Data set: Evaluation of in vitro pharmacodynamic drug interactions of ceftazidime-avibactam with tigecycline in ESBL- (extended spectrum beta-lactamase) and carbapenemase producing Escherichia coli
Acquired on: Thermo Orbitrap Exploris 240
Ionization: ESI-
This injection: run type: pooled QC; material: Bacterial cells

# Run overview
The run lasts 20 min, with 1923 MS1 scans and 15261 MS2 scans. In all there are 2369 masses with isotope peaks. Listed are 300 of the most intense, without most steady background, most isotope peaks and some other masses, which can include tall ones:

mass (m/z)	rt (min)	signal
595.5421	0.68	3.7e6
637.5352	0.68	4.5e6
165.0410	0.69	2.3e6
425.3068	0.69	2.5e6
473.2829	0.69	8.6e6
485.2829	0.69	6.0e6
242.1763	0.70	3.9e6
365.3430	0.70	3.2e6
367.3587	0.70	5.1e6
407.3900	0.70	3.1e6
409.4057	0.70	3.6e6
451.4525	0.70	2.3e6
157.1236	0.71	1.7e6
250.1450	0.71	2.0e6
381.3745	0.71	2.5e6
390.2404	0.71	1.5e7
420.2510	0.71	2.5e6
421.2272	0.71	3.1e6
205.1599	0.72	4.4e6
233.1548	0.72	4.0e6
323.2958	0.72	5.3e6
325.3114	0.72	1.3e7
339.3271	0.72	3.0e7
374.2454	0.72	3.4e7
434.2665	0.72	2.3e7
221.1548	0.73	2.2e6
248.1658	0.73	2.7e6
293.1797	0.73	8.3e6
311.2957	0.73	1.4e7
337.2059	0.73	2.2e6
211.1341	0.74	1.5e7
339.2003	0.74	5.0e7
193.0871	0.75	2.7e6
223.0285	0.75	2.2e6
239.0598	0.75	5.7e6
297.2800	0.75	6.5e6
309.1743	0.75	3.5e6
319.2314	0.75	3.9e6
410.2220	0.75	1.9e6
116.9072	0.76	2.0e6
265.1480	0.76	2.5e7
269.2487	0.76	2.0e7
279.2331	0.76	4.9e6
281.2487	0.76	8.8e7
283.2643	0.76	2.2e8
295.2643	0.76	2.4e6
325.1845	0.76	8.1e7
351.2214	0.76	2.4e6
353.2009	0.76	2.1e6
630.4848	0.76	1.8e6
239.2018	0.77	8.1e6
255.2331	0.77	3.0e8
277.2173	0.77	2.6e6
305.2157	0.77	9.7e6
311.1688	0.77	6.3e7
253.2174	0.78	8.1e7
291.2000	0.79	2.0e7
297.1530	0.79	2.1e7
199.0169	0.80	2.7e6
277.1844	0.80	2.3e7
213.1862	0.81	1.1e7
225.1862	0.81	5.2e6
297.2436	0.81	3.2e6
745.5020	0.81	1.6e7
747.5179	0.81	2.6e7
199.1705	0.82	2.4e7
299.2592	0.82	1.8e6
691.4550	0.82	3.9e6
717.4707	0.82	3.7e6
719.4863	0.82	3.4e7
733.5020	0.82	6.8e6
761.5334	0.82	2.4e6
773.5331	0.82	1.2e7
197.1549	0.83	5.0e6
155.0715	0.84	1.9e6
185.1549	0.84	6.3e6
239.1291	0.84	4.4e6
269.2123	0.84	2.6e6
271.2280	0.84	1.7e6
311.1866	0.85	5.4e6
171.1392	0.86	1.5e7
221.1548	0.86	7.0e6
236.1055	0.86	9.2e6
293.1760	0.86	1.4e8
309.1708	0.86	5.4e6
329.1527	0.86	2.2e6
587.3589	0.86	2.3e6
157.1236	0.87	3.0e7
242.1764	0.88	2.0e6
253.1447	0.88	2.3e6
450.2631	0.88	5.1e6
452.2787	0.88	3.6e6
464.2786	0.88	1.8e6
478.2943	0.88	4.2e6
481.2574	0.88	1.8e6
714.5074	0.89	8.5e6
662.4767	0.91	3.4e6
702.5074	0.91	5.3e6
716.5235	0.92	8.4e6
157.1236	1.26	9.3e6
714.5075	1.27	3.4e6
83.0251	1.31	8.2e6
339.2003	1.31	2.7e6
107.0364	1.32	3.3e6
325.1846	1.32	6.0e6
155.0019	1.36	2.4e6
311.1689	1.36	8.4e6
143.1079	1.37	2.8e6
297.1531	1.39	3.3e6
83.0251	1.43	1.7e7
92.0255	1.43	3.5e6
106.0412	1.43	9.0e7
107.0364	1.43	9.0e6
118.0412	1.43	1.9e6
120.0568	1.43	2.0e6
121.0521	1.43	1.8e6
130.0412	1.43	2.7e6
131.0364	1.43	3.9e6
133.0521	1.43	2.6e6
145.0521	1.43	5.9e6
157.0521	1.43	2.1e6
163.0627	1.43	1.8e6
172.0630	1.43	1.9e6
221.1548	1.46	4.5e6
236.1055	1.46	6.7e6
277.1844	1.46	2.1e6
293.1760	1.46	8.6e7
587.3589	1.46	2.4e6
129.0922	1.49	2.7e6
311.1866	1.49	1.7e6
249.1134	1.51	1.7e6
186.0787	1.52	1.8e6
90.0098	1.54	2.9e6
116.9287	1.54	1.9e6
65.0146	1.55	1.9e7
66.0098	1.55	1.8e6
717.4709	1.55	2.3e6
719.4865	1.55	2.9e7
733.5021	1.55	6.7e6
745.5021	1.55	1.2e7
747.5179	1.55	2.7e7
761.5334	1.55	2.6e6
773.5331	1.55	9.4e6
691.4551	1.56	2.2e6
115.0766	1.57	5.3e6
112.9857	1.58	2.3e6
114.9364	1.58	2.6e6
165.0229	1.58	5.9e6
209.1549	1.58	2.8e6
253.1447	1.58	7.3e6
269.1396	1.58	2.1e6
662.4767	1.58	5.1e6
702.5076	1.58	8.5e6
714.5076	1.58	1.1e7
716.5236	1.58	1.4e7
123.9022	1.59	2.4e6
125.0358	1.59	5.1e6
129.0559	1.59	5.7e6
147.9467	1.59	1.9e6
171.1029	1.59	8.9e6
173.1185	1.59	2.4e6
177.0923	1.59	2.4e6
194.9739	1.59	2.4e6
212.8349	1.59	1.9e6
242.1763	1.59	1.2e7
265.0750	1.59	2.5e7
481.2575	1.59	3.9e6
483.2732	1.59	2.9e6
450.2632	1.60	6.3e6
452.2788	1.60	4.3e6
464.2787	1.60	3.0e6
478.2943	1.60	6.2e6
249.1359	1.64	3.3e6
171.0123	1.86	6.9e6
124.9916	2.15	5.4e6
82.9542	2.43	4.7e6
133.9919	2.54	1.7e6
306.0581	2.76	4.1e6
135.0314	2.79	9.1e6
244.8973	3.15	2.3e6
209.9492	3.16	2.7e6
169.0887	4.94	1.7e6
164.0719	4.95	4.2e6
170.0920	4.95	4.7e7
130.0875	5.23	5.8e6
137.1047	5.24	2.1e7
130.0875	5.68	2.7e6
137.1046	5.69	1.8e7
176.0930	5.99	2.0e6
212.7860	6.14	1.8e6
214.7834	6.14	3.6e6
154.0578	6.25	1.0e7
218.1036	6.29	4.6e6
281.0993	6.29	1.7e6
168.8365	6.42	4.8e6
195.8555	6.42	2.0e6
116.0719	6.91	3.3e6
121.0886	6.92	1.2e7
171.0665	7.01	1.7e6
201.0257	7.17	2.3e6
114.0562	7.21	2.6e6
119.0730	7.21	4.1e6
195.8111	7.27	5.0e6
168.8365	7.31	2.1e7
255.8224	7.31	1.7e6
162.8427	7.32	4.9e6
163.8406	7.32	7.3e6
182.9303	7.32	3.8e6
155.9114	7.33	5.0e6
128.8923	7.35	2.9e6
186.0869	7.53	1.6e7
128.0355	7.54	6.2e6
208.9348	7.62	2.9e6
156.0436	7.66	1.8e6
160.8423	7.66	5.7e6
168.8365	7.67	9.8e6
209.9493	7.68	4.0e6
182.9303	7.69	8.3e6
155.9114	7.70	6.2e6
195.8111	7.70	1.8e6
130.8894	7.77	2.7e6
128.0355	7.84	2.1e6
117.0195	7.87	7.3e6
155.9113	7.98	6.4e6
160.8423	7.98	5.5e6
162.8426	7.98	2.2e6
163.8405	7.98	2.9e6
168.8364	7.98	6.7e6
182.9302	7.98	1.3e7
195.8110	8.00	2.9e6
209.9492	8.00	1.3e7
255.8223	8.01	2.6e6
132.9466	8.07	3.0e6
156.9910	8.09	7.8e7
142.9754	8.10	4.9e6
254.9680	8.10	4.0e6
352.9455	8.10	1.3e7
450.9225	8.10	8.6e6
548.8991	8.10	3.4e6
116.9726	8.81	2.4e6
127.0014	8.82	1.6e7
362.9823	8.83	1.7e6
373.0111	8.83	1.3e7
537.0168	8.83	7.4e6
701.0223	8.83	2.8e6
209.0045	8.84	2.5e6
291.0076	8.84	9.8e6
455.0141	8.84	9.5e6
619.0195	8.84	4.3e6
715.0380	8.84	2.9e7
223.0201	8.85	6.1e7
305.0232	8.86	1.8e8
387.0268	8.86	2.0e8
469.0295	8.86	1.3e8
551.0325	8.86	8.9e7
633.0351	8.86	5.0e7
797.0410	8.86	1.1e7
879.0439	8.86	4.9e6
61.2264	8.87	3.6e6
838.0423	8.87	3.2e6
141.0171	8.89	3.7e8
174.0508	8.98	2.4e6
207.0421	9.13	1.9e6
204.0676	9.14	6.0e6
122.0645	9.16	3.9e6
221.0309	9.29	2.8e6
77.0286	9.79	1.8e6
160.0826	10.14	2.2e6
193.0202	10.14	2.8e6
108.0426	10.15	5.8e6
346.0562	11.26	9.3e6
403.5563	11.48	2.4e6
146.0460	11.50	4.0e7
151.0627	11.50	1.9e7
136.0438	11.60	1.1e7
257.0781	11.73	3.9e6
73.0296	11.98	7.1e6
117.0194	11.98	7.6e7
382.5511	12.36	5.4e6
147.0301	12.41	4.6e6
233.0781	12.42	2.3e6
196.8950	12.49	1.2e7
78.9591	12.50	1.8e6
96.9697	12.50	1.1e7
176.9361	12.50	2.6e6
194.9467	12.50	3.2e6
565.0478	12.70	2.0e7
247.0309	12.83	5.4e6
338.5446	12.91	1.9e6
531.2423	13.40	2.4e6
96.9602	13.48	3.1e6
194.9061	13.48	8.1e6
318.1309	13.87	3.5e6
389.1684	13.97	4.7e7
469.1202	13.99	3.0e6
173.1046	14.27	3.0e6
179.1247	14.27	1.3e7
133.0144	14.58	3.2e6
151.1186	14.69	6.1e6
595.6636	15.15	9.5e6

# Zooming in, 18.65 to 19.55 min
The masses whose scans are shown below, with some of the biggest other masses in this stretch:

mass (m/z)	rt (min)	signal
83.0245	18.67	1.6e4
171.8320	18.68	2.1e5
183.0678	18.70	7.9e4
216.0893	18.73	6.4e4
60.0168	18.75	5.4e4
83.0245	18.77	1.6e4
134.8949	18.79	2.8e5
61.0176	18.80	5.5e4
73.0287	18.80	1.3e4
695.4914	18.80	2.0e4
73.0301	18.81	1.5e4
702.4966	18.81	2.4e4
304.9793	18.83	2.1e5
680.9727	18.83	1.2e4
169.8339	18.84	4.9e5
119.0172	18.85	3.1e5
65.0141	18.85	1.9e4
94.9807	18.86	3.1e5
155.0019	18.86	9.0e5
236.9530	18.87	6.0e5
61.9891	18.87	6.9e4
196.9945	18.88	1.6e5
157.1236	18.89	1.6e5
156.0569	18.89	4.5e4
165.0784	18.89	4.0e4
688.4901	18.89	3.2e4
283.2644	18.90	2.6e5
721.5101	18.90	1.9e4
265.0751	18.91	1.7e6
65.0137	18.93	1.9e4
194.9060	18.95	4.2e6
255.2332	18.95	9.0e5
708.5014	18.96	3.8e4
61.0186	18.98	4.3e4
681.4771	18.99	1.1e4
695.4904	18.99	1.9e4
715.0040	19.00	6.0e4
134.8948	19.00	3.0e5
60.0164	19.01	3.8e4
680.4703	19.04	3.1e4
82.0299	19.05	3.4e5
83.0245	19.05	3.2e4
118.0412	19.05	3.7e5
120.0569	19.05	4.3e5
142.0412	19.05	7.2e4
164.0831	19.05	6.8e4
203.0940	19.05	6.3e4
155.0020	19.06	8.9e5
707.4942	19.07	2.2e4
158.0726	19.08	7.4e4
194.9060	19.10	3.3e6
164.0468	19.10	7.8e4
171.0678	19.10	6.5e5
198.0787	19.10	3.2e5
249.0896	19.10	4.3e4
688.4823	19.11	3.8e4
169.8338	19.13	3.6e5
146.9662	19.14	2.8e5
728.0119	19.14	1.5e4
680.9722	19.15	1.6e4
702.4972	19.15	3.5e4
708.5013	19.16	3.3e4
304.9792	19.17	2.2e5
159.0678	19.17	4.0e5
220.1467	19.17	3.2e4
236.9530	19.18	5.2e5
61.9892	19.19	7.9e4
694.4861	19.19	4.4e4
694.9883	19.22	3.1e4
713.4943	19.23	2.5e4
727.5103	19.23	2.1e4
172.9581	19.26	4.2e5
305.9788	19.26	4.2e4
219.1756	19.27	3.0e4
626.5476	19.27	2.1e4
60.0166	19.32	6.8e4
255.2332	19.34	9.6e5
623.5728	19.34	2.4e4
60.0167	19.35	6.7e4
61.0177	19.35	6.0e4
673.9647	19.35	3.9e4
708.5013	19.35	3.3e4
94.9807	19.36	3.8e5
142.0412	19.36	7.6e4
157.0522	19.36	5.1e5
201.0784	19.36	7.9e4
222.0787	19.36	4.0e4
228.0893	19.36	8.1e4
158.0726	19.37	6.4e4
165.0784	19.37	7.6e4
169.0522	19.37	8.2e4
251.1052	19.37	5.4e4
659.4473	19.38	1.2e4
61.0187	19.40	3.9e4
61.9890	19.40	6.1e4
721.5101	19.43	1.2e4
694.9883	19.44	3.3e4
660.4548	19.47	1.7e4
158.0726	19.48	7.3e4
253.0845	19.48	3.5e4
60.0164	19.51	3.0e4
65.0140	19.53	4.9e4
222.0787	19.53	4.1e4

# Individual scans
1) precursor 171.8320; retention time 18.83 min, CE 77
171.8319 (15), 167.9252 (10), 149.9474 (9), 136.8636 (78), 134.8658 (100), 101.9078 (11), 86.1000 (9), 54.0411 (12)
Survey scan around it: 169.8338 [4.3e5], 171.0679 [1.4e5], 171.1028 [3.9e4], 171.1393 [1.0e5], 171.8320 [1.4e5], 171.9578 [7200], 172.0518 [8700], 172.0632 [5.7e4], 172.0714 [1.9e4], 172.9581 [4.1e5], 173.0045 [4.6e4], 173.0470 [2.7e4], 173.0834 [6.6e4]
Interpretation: Likely inorganic or metal-containing ion. Confidence 0.65.

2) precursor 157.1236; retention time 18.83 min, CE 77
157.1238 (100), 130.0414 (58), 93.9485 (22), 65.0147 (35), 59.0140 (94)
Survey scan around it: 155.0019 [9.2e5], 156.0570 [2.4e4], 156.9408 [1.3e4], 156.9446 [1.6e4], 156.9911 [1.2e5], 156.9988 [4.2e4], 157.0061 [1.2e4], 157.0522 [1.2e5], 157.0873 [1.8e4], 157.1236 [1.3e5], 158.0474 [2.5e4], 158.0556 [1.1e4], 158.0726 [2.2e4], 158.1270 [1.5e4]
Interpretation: Likely formula C9H18O2 ([M-H]-, ion C9H17O2-). The spectrum may be mixed.

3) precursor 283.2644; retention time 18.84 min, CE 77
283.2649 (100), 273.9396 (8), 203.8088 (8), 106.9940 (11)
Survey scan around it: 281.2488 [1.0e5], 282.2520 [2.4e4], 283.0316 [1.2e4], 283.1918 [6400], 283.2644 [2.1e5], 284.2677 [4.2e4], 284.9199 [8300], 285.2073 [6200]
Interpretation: Composition C18H35O2-; not identified further.

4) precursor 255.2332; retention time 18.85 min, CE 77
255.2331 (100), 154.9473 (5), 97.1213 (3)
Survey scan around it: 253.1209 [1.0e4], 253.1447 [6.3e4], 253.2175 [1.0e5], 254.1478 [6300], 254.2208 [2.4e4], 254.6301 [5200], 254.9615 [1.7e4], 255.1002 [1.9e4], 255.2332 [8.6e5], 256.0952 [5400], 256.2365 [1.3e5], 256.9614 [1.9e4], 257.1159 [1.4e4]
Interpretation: Composition C16H31O2-; not identified further. This scan alone may not settle the call.

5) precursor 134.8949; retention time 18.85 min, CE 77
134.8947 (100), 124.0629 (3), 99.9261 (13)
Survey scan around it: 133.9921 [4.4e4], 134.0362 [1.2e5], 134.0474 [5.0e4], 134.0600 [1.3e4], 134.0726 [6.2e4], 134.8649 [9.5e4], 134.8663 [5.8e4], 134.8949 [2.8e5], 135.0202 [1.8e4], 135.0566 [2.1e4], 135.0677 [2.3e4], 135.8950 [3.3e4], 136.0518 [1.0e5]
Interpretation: Likely inorganic or metal-containing ion. This scan alone may not settle the call. Confidence 0.78.

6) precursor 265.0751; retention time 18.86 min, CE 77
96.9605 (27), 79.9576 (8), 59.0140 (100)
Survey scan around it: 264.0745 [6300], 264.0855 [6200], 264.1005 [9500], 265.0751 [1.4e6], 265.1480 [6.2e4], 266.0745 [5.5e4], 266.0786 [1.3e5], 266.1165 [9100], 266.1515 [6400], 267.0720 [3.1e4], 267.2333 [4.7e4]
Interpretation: Ion formula probably C10H17O6S-. This scan alone may not settle the call. Confidence 0.82.
Peak assignments: 96.9605 HO4S- loss of C10H16O2 | 59.0140 C2H3O2-

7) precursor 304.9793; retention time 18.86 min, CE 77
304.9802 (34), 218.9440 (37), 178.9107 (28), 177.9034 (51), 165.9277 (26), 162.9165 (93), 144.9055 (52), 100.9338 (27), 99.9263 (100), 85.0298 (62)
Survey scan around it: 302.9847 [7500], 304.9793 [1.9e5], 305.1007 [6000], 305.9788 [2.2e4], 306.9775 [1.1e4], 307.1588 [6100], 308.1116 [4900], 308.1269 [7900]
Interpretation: Likely inorganic or metal-containing ion. Confidence 0.80.

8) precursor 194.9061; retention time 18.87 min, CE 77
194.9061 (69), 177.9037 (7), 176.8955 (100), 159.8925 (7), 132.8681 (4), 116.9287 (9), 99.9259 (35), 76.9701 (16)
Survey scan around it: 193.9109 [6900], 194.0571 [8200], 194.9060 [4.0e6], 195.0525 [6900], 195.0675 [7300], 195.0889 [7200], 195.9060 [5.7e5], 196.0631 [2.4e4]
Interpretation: Likely inorganic or metal-containing ion. Confidence 0.80.

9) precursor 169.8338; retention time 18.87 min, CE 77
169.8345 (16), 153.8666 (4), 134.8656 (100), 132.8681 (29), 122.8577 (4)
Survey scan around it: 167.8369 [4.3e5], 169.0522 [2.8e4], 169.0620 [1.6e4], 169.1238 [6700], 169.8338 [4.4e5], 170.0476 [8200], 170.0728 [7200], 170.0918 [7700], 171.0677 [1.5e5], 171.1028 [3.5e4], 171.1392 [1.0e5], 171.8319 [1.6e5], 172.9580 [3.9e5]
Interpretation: Likely inorganic or metal-containing ion. Confidence 0.65.

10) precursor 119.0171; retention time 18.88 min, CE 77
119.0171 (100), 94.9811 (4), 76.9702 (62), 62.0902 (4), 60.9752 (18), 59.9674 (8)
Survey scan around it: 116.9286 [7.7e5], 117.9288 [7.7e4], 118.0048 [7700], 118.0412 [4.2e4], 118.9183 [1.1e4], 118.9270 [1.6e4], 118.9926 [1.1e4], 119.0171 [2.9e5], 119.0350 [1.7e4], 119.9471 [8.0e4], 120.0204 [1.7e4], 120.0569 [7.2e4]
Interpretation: Ion formula probably C4H7O2S-. Confidence 0.51. Class: Sulfonyls.
Peak assignments: 119.0171 precursor | 76.9702 CHO2S- loss of C3H6 | 60.9752 CHOS- loss of C3H6O

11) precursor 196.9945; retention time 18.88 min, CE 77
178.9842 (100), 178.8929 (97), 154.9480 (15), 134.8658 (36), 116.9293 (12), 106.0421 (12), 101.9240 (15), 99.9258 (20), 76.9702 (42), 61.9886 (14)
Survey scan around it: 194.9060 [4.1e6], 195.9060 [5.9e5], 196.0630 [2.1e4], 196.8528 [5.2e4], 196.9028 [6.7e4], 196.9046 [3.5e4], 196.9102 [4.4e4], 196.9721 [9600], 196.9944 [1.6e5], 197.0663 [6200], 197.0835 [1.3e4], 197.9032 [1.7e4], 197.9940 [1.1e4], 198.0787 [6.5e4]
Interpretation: Likely inorganic or metal-containing ion. Confidence 0.80. The spectrum may be mixed.

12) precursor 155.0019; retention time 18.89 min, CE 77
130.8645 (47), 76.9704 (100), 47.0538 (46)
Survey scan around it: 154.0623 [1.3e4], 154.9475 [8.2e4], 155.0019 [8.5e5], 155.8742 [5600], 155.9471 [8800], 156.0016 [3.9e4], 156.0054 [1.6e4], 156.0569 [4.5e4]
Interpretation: Ion formula probably C3H7O5S-. Confidence 0.72.
Candidates for C3H8O5S [M-H]-, with the chance of each: methyl 2,2-dihydroxyethanesulfonate, COS(=O)(=O)CC(O)O (13%) | other (87%)
Peak assignments: 76.9704 CHO2S- loss of C2H6O3

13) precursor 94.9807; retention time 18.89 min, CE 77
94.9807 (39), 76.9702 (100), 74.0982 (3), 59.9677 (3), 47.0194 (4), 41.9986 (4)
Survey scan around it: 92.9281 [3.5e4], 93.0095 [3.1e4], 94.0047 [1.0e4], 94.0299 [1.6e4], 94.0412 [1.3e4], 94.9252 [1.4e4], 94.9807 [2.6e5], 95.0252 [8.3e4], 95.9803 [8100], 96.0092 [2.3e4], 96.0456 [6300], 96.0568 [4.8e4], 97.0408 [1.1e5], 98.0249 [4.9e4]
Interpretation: Likely formula CH4O3S ([M-H]-, ion CH3O3S-). This scan alone may not settle the call. Confidence 0.78.
Candidates for CH4O3S [M-H]-, with the chance of each: Methanesulfonic acid, CS(=O)(=O)O (29%) | C=S(=O)(O)O (5%) | hydroxymethanesulfinic acid, O=S(O)CO (3%) | other (63%)
Peak assignments: 94.9807 precursor | 76.9702 CHO2S- loss of H2O

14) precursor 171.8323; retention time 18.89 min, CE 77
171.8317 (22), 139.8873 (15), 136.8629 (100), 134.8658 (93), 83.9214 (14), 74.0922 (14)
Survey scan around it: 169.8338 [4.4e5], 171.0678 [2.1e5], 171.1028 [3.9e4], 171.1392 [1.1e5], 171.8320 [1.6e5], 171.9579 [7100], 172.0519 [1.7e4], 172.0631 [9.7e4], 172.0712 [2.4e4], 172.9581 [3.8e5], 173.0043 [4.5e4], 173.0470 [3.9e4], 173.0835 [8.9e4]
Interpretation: Likely inorganic or metal-containing ion. Confidence 0.65.

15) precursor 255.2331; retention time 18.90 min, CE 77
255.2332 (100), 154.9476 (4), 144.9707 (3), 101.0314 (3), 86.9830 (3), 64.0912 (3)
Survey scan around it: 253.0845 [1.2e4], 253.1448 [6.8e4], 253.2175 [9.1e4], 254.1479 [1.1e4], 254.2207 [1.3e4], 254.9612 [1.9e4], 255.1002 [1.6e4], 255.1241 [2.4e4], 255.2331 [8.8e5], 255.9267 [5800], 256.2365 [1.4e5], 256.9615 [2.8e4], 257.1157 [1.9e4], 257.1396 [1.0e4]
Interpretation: Ion formula probably C16H31O2-.

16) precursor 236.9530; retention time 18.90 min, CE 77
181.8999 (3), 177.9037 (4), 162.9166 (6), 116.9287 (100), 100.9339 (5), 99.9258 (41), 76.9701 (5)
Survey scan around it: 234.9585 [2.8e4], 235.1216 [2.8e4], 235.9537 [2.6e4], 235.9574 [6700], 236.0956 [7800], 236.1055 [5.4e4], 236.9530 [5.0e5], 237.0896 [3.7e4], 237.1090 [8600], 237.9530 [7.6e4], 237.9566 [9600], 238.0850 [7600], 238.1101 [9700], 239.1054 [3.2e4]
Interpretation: Likely inorganic or metal-containing ion. This scan alone may not settle the call. Confidence 0.78.

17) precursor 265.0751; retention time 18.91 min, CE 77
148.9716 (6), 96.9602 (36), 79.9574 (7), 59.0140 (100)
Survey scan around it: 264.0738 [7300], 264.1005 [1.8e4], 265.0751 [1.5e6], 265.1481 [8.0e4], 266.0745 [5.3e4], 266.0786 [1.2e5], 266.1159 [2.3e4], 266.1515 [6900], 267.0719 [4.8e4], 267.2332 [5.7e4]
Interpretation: Composition C10H17O6S-; not identified further. This scan alone may not settle the call. Confidence 0.93.
Peak assignments: 96.9602 HO4S- loss of C10H16O2 | 59.0140 C2H3O2-

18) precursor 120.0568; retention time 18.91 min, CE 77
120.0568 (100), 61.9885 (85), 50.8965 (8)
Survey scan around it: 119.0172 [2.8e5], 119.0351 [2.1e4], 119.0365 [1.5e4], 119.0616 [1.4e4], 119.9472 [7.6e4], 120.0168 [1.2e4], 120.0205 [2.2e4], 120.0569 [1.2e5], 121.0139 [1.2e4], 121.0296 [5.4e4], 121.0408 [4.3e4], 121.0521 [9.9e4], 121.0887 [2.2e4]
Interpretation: Composition C6H6N3-; not identified further. This scan alone may not settle the call.

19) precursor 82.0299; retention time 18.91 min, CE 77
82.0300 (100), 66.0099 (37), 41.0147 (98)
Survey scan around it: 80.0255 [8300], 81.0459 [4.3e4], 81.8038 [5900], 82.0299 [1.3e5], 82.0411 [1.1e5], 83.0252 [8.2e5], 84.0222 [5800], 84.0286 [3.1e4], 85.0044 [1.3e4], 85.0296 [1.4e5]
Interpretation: Composition C4H4NO-; not identified further. Possibly formed in the source.

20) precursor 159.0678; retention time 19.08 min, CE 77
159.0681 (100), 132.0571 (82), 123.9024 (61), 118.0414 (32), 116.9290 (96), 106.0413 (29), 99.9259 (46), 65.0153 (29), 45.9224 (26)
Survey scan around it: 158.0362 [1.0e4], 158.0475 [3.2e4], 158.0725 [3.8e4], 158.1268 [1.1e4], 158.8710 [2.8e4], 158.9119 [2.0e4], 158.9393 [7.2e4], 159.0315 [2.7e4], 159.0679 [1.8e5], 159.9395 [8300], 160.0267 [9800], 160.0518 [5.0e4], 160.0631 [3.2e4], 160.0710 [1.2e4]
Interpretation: Composition C8H7N4-; not identified further. This scan alone may not settle the call.

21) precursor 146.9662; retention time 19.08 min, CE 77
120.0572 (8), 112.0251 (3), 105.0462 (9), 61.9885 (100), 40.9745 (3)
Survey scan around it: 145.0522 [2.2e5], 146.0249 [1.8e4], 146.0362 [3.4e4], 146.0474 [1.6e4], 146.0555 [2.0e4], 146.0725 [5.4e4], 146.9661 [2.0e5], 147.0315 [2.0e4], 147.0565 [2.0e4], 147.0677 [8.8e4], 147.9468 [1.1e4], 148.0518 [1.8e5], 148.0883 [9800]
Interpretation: No annotation.

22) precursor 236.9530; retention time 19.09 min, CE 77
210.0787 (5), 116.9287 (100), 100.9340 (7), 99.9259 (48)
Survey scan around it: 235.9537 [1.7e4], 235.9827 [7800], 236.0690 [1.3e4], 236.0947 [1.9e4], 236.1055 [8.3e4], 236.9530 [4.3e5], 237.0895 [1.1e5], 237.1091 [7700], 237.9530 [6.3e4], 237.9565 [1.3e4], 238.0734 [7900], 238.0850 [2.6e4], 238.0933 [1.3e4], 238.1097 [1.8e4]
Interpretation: Likely inorganic or metal-containing ion. This scan alone may not settle the call. Confidence 0.78.

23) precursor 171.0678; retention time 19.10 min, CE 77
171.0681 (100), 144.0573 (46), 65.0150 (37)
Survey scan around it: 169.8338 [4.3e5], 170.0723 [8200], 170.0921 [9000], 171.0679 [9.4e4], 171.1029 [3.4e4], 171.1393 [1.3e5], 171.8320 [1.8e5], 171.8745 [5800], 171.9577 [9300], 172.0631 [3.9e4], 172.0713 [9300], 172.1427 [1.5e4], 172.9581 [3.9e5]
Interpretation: Likely formula C9H8N4 ([M-H]-, ion C9H7N4-). Confidence 0.85. The spectrum may be mixed.
Peak assignments: 171.0681 precursor | 144.0573 C8H6N3- loss of HCN | 65.0150 C3HN2- loss of C6H6N2

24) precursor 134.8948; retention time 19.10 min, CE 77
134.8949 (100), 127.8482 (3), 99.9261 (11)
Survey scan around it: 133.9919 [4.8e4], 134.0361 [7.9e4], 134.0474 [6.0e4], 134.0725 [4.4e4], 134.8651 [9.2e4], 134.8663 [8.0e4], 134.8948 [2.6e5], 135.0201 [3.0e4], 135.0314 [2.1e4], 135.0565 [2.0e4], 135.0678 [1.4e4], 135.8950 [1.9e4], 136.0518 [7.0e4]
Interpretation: Likely inorganic or metal-containing ion. This scan alone may not settle the call. Confidence 0.78. The spectrum may be mixed.

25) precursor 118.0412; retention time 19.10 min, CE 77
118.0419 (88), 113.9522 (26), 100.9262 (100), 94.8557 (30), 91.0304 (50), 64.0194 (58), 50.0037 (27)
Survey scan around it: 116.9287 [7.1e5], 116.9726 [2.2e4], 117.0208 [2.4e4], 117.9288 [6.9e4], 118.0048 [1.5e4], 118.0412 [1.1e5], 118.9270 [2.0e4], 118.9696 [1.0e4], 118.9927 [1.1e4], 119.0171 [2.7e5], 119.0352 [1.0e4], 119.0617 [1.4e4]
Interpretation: Likely formula C6H5N3 ([M-H]-, ion C6H4N3-).

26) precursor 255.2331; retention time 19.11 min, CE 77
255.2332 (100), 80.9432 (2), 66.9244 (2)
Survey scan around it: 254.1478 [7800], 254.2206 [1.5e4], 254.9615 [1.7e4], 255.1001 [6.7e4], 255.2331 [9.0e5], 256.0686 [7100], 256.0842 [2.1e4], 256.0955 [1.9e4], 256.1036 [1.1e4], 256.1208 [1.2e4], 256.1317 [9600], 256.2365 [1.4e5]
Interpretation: Composition C16H31O2-; not identified further. This scan alone may not settle the call.

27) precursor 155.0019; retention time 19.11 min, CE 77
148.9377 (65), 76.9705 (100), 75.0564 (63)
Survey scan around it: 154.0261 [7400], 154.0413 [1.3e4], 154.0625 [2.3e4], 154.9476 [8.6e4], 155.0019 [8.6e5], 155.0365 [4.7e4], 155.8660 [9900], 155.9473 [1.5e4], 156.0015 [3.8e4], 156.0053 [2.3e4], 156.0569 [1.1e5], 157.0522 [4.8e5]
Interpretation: Ion formula probably C3H7O5S-.

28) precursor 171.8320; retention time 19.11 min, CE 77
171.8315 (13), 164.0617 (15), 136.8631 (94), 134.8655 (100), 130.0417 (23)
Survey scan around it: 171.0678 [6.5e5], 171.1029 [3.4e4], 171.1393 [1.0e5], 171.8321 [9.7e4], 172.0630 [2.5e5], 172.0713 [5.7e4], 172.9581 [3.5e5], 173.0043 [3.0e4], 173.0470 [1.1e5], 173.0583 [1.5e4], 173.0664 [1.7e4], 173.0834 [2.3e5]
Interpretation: Likely inorganic or metal-containing ion. This scan alone may not settle the call. Confidence 0.78. The spectrum may be mixed.

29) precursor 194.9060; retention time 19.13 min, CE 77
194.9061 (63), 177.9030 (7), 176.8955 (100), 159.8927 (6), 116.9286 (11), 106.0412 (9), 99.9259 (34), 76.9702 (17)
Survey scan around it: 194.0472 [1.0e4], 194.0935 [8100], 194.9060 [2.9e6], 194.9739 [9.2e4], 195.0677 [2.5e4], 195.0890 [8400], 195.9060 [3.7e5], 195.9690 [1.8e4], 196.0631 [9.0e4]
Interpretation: Likely inorganic or metal-containing ion. Confidence 0.80.

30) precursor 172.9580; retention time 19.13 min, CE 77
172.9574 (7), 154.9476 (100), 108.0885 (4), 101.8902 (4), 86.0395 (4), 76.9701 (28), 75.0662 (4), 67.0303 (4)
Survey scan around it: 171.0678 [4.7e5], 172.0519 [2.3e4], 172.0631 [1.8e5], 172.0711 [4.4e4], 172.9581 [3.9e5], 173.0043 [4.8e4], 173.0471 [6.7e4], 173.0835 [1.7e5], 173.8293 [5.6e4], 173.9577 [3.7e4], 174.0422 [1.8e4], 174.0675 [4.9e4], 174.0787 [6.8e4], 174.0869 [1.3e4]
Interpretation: Ion formula probably C2H5O5S2-. This scan alone may not settle the call. Confidence 0.84.
Peak assignments: 172.9574 precursor | 154.9476 C2H3O4S2- loss of H2O | 76.9701 CHO2S- loss of CH4O3S

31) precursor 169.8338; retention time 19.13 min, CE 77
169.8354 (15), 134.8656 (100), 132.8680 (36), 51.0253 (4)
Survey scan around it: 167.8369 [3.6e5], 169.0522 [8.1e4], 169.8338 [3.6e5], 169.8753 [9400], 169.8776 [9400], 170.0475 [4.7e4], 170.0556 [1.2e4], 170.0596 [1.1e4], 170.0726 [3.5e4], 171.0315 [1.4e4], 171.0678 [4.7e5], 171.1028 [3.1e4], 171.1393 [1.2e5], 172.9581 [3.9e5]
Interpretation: Likely inorganic or metal-containing ion. This scan alone may not settle the call. Confidence 0.78.

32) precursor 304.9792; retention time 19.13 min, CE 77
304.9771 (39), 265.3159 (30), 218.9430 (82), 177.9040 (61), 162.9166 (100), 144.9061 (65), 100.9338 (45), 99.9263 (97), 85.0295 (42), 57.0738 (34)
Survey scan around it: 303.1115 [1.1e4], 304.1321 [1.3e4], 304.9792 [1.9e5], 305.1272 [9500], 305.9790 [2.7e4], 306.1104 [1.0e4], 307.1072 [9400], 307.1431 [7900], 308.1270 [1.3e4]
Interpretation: Likely inorganic or metal-containing ion. Confidence 0.80.

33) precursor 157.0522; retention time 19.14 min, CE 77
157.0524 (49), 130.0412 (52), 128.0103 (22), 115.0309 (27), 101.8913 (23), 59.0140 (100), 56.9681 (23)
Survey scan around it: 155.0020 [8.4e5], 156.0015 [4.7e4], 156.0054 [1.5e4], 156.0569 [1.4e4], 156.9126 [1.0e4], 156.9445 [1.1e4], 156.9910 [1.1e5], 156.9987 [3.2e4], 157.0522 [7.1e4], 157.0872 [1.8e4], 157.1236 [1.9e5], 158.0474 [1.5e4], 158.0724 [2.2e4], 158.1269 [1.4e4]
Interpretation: Ion formula probably C8H5N4-. This scan alone may not settle the call. The spectrum may be mixed.

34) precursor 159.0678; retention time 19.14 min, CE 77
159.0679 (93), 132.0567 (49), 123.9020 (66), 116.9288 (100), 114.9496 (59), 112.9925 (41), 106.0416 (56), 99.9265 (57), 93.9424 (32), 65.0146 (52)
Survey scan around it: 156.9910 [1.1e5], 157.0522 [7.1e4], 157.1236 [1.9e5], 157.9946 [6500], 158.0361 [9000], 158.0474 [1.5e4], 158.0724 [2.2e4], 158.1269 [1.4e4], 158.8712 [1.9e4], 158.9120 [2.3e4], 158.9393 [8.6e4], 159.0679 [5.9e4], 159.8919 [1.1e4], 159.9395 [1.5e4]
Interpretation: Composition C8H7N4-; not identified further. This scan alone may not settle the call. Much of the strong signal is not assigned to this ion. The spectrum may be mixed.

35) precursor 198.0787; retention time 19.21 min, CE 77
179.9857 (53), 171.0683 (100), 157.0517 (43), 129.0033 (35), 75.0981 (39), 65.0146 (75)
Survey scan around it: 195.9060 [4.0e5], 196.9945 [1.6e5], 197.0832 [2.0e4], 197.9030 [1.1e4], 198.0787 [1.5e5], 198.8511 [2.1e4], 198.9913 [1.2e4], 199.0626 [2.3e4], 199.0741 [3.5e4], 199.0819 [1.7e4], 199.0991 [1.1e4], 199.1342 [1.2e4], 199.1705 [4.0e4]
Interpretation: Likely formula C10H9N5 ([M-H]-, ion C10H8N5-). Confidence 0.95.
Peak assignments: 171.0683 C9H7N4- loss of HCN | 157.0517 C8H5N4- loss of C2H3N | 65.0146 C3HN2- loss of C7H7N3

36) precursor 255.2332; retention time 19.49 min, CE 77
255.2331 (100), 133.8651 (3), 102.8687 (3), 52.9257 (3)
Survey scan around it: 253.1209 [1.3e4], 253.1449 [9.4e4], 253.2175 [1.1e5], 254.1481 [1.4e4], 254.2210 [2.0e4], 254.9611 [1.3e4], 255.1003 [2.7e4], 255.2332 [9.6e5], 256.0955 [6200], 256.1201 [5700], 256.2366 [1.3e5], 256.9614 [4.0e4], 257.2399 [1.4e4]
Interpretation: Composition C16H31O2-; not identified further.

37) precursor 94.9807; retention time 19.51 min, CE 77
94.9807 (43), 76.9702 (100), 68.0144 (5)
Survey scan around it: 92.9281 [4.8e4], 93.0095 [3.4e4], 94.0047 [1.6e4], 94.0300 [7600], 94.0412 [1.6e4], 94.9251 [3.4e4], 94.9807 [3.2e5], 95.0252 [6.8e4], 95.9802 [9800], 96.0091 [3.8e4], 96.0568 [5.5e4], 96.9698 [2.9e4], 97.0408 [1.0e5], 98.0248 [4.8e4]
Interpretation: Composition CH3O3S-; not identified further. This scan alone may not settle the call. Confidence 0.90.
Candidates for CH4O3S [M-H]-, with the chance of each: Methanesulfonic acid, CS(=O)(=O)O (10%) | C=S(=O)(O)O (3%) | other (87%)
Peak assignments: 94.9807 precursor | 76.9702 CHO2S- loss of H2O

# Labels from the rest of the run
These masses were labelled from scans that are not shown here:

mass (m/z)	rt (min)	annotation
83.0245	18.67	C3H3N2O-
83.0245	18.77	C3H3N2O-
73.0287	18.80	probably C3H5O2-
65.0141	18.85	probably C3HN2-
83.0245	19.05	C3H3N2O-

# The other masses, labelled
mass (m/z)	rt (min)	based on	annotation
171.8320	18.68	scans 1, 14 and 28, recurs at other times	probably an inorganic or metal-containing ion (perhaps background, or a peak's tail)
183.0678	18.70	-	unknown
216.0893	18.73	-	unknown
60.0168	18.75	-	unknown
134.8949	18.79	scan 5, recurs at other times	probably an inorganic or metal-containing ion (perhaps background, or a peak's tail)
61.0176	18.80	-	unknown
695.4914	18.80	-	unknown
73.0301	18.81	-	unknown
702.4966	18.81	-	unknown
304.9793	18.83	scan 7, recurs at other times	probably an inorganic or metal-containing ion (perhaps background, or a peak's tail)
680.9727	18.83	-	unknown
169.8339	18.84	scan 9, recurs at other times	probably an inorganic or metal-containing ion (perhaps background, or a peak's tail)
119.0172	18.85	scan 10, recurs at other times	tentatively C4H7O2S- (perhaps background, or a peak's tail)
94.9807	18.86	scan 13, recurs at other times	probably CH4O3S [M-H]- (perhaps background, or a peak's tail)
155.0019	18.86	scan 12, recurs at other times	tentatively C3H7O5S- (perhaps background, or a peak's tail)
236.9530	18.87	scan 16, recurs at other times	probably an inorganic or metal-containing ion (perhaps background, or a peak's tail)
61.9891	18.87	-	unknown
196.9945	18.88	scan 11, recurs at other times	probably an inorganic or metal-containing ion (perhaps background, or a peak's tail)
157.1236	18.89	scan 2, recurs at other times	probably C9H18O2 [M-H]- (the spectrum may be mixed) (perhaps background, or a peak's tail)
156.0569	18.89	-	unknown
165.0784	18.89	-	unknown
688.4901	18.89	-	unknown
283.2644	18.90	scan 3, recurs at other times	probably C18H35O2- (perhaps background, or a peak's tail)
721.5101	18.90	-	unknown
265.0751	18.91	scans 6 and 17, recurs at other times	tentatively C10H17O6S- (perhaps background, or a peak's tail)
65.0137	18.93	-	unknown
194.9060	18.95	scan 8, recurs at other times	probably an inorganic or metal-containing ion (perhaps background, or a peak's tail)
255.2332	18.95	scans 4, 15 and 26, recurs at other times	probably C16H31O2- (perhaps background, or a peak's tail)
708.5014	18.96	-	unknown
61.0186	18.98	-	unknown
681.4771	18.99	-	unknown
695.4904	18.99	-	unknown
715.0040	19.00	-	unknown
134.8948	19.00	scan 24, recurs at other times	probably an inorganic or metal-containing ion (perhaps background, or a peak's tail)
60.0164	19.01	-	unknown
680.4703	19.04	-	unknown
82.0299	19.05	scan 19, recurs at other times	probably C4H4NO- (perhaps background, or a peak's tail)
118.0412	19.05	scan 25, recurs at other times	probably C6H5N3 [M-H]- (perhaps background, or a peak's tail)
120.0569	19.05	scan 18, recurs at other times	probably C6H6N3- (perhaps background, or a peak's tail)
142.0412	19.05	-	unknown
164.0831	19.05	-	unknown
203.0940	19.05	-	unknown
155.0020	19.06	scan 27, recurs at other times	tentatively C3H7O5S- (perhaps background, or a peak's tail)
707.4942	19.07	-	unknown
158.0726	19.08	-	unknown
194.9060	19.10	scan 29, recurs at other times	probably an inorganic or metal-containing ion (perhaps background, or a peak's tail)
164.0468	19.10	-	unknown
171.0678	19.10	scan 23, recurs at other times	probably C9H8N4 [M-H]- (the spectrum may be mixed) (perhaps background, or a peak's tail)
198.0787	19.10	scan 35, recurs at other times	probably C10H9N5 [M-H]- (perhaps background, or a peak's tail)
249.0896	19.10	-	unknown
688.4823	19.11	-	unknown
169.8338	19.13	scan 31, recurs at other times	probably an inorganic or metal-containing ion (perhaps background, or a peak's tail)
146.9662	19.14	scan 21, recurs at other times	unknown (perhaps background, or a peak's tail)
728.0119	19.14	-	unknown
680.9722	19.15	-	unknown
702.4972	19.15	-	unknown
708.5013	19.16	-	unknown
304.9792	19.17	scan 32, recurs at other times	probably an inorganic or metal-containing ion (perhaps background, or a peak's tail)
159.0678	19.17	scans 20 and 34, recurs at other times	probably C8H7N4- (perhaps background, or a peak's tail)
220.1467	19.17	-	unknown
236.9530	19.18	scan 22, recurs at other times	probably an inorganic or metal-containing ion (perhaps background, or a peak's tail)
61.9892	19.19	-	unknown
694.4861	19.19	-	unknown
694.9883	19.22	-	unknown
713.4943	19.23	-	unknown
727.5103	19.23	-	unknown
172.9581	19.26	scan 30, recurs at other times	tentatively C2H5O5S2- (perhaps background, or a peak's tail)
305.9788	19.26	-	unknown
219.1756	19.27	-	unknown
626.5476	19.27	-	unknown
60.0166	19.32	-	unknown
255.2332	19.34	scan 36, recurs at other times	probably C16H31O2- (perhaps background, or a peak's tail)
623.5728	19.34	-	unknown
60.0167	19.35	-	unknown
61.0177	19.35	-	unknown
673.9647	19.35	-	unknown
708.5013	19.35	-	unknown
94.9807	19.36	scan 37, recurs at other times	probably CH3O3S- (perhaps background, or a peak's tail)
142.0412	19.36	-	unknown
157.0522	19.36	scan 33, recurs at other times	tentatively C8H5N4- (the spectrum may be mixed) (perhaps background, or a peak's tail)
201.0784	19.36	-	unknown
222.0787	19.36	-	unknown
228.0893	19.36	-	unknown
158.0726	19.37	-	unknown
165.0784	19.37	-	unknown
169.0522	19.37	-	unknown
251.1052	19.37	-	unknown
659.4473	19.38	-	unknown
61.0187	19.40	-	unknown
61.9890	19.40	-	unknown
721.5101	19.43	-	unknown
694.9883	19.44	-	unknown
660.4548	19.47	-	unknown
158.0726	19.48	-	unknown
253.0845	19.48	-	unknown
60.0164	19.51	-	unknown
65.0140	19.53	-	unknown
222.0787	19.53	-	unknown